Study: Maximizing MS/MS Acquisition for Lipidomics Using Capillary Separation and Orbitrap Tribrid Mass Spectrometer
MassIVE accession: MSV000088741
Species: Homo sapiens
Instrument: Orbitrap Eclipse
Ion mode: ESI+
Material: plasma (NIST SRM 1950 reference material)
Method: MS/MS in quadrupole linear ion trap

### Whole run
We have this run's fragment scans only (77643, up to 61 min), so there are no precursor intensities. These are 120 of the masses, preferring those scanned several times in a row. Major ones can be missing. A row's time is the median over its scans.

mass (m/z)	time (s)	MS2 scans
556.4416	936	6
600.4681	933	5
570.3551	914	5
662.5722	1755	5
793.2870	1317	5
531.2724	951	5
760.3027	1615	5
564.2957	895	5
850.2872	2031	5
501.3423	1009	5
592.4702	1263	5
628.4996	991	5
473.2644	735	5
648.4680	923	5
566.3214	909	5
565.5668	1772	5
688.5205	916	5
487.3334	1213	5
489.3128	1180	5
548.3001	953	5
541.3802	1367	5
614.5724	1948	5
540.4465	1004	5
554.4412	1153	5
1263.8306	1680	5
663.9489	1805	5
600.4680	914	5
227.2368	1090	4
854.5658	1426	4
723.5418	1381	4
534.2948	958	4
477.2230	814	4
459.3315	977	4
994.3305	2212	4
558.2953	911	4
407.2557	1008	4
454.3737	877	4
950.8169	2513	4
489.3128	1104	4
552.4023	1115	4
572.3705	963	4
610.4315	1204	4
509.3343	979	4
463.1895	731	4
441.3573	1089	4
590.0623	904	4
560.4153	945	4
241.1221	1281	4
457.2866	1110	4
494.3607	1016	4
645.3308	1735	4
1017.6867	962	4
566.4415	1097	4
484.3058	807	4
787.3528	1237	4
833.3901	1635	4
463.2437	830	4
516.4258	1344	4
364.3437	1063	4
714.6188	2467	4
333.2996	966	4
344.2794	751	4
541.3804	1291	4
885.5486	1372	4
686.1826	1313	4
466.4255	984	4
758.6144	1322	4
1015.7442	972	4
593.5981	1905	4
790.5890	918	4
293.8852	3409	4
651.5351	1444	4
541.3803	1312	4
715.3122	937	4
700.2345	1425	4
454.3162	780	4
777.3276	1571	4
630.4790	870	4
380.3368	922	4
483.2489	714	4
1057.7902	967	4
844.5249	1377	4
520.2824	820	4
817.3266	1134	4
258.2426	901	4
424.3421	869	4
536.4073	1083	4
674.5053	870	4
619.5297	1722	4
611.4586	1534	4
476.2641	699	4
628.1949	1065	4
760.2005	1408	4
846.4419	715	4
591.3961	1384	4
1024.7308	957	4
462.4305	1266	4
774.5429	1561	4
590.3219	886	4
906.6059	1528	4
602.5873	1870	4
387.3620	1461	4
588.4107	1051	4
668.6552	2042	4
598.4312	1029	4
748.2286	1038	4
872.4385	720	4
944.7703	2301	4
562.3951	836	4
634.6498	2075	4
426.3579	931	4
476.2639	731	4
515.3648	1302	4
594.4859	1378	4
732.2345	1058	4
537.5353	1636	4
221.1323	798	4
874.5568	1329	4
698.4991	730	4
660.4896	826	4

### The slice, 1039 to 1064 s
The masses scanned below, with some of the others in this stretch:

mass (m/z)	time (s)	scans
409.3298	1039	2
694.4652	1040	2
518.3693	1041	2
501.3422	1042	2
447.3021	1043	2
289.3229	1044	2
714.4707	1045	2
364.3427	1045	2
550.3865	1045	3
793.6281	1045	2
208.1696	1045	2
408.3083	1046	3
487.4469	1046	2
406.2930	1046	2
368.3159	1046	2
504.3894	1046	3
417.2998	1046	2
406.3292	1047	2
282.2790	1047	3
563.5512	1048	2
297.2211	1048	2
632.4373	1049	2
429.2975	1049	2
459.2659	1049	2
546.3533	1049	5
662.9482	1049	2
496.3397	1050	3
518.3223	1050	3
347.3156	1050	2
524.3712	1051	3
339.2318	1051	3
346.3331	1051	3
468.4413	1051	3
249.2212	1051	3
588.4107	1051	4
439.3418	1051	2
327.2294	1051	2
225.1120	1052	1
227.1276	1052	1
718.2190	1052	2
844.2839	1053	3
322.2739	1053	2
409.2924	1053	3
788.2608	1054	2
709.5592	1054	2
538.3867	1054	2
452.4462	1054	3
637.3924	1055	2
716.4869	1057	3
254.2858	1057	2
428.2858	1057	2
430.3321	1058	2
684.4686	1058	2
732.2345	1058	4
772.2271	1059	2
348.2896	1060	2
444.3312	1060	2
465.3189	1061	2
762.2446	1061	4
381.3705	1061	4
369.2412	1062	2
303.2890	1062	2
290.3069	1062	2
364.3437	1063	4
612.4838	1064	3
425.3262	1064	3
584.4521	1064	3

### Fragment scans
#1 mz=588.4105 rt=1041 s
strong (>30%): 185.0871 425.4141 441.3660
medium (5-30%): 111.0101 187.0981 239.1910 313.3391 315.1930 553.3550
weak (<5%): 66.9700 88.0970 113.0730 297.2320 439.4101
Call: Tentative composition C31H58NO9+. Another ion of the same compound would help confirm this. Some main peaks are unassigned, so the spectrum may be mixed.

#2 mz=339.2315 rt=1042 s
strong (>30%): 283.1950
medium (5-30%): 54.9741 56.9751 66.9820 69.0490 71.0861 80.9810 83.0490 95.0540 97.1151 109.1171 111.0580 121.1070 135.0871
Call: Tentative composition C23H31O2+. A better scan would help confirm this. Some main peaks are unassigned, so the spectrum may be mixed.

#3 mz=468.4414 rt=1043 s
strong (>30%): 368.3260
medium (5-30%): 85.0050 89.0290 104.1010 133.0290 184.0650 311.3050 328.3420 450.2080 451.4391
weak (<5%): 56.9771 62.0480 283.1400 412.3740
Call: Tentative composition C29H58NO3+.

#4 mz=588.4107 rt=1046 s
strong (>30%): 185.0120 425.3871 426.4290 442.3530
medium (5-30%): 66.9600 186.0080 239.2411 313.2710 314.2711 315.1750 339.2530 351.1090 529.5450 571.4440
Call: Tentative composition C31H58NO9+. Another ion of the same compound would help confirm this.

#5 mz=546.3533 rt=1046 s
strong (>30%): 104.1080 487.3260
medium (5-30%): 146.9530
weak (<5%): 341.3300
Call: Ion formula C26H54NNaO7P+; adduct and structure open. A better scan would help confirm this. Some main peaks are unassigned, so the spectrum may be mixed.

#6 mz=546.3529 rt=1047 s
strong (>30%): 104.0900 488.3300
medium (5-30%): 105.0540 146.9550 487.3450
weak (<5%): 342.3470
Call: Tentative composition C26H54NNaO7P+. A better scan would help confirm this.

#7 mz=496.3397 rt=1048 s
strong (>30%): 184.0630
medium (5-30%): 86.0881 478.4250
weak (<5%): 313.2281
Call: Ion formula C24H51NO7P+; adduct and structure open. A better scan would help confirm this.

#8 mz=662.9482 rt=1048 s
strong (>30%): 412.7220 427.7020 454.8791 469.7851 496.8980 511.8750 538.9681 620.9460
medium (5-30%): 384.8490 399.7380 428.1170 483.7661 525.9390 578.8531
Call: Likely inorganic or metal-containing ion.

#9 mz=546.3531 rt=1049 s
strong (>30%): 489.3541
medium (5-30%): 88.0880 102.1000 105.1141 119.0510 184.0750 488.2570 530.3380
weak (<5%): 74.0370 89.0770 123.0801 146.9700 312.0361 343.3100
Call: Tentative composition C26H54NNaO7P+.
Peak formulas, by exact mass:
  184.0750: C12H10NO+

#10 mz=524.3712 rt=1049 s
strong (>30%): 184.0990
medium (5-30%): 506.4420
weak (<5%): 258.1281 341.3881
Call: Tentative composition C26H55NO7P+. A better scan would help confirm this. Some main peaks are unassigned, so the spectrum may be mixed.

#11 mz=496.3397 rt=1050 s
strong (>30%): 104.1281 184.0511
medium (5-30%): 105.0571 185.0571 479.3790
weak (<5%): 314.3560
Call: Tentative composition C24H51NO7P+.
Peak formulas, by exact mass:
  105.0571: C7H7N+•

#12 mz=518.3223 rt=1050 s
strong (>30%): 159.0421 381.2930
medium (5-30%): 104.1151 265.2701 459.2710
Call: Likely the lipid LPC 16:0 (C24H50NO7P, [M+Na]+). A better scan would help confirm this.

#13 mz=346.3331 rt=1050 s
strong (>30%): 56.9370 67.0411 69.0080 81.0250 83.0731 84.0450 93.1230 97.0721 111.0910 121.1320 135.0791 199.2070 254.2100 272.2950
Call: Unknown.

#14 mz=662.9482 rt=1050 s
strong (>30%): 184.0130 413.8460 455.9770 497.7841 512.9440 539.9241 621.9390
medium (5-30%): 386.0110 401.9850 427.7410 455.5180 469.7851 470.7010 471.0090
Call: Likely inorganic or metal-containing ion.

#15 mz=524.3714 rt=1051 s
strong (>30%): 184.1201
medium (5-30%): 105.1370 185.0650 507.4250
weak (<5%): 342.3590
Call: Tentative composition C26H55NO7P+. Some main peaks are unassigned, so the spectrum may be mixed.

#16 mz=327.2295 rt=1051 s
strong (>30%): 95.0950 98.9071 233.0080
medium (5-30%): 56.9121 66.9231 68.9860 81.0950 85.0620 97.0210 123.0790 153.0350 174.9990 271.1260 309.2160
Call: Tentative composition C20H32NaO2+. Another ion of the same compound would help confirm this.

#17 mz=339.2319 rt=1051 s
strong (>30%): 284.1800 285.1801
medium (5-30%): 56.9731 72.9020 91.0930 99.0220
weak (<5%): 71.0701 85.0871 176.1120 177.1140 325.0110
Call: Tentative composition C23H31O2+. A better scan would help confirm this. Some main peaks are unassigned, so the spectrum may be mixed.

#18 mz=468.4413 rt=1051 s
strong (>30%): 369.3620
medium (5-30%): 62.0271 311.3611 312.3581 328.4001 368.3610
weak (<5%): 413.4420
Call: Ion formula C29H58NO3+; adduct and structure open. A better scan would help confirm this.

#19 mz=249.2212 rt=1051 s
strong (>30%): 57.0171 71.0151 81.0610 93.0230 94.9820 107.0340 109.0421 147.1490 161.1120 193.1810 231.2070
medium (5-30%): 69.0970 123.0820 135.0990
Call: No annotation.

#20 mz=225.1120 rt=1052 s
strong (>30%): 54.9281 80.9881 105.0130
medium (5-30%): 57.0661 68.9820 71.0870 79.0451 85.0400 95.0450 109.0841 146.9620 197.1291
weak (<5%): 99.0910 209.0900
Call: Ion formula C12H17O4+; adduct and structure open. A better scan would help confirm this.

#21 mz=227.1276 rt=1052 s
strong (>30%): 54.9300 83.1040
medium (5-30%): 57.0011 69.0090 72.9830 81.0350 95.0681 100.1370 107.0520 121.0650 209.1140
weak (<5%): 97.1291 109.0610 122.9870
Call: Ion formula C12H19O4+; adduct and structure open. A better scan would help confirm this. Some main peaks are unassigned, so the spectrum may be mixed.

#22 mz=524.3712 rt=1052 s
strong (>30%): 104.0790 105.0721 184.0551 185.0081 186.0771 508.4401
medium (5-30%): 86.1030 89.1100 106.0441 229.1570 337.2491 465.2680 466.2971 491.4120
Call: Ion formula C26H55NO7P+; adduct and structure open. A better scan would help confirm this. Some main peaks are unassigned, so the spectrum may be mixed.

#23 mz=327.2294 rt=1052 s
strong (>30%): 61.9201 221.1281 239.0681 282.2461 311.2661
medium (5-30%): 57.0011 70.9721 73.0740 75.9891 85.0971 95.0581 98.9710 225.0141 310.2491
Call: Tentative composition C20H32NaO2+. Another ion of the same compound would help confirm this. Some main peaks are unassigned, so the spectrum may be mixed.

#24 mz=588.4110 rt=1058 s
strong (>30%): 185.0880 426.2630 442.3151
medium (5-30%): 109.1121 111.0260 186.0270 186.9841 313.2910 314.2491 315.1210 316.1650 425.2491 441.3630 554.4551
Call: Tentative composition C31H58NO9+. Another ion of the same compound would help confirm this.

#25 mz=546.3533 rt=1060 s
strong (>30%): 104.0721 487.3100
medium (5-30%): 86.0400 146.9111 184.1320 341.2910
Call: Tentative composition C26H54NNaO7P+. A better scan would help confirm this.

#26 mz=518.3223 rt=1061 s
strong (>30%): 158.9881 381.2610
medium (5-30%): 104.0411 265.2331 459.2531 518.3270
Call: Tentative composition C24H50NNaO7P+. A better scan would help confirm this.

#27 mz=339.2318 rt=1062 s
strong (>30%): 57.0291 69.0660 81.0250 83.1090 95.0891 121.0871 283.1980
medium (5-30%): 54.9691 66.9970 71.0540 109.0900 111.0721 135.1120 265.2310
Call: Losses from the precursor: C2H2O3 to 265.2310.

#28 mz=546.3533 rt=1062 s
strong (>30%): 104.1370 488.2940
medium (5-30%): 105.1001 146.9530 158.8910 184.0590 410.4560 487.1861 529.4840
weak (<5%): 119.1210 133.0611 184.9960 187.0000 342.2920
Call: Tentative composition C26H54NNaO7P+. Some main peaks are unassigned, so the spectrum may be mixed.

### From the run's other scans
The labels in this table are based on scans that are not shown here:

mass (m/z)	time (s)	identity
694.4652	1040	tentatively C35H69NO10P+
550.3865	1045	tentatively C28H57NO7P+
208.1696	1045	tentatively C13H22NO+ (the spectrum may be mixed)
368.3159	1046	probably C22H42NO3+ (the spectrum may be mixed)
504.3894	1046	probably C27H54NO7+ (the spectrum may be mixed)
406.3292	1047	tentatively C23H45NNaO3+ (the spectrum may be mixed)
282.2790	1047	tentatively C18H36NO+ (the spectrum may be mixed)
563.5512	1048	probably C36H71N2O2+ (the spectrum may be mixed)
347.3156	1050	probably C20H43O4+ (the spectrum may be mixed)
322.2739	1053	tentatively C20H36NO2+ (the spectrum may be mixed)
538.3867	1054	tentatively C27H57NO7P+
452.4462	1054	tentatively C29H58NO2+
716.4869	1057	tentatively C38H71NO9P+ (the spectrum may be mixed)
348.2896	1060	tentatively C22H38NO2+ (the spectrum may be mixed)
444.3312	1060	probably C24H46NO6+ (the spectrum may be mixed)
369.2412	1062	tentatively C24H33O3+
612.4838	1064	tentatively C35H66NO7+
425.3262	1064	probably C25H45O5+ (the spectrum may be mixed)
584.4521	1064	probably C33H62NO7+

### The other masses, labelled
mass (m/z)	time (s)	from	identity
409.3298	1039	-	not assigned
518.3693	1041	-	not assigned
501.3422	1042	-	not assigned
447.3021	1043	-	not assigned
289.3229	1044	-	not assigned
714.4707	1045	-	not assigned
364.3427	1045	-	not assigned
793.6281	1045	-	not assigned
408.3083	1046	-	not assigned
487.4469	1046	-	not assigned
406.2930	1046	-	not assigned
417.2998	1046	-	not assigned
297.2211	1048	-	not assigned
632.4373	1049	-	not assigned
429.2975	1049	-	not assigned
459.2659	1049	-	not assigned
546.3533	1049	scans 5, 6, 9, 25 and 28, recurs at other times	probably C26H54NNaO7P+ (the spectrum may be mixed) (perhaps background, or a peak's tail)
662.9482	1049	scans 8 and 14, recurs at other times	probably an inorganic or metal-containing ion (perhaps background, or a peak's tail)
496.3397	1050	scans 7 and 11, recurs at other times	probably C24H51NO7P+ (perhaps background, or a peak's tail)
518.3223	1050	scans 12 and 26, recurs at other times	likely LPC 16:0, C24H50NO7P [M+Na]+ (perhaps background, or a peak's tail)
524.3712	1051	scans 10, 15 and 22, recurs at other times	tentatively C26H55NO7P+ (the spectrum may be mixed) (perhaps background, or a peak's tail)
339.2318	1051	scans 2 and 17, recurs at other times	tentatively C23H31O2+ (the spectrum may be mixed) (perhaps background, or a peak's tail)
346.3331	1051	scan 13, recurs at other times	not assigned (perhaps background, or a peak's tail)
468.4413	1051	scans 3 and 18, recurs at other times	tentatively C29H58NO3+ (perhaps background, or a peak's tail)
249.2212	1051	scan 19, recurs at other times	not assigned (perhaps background, or a peak's tail)
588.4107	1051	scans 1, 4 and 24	tentatively C31H58NO9+ (the spectrum may be mixed)
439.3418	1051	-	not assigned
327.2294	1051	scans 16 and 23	tentatively C20H32NaO2+
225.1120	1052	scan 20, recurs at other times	probably C12H17O4+ (perhaps background, or a peak's tail)
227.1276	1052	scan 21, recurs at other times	probably C12H19O4+ (the spectrum may be mixed) (perhaps background, or a peak's tail)
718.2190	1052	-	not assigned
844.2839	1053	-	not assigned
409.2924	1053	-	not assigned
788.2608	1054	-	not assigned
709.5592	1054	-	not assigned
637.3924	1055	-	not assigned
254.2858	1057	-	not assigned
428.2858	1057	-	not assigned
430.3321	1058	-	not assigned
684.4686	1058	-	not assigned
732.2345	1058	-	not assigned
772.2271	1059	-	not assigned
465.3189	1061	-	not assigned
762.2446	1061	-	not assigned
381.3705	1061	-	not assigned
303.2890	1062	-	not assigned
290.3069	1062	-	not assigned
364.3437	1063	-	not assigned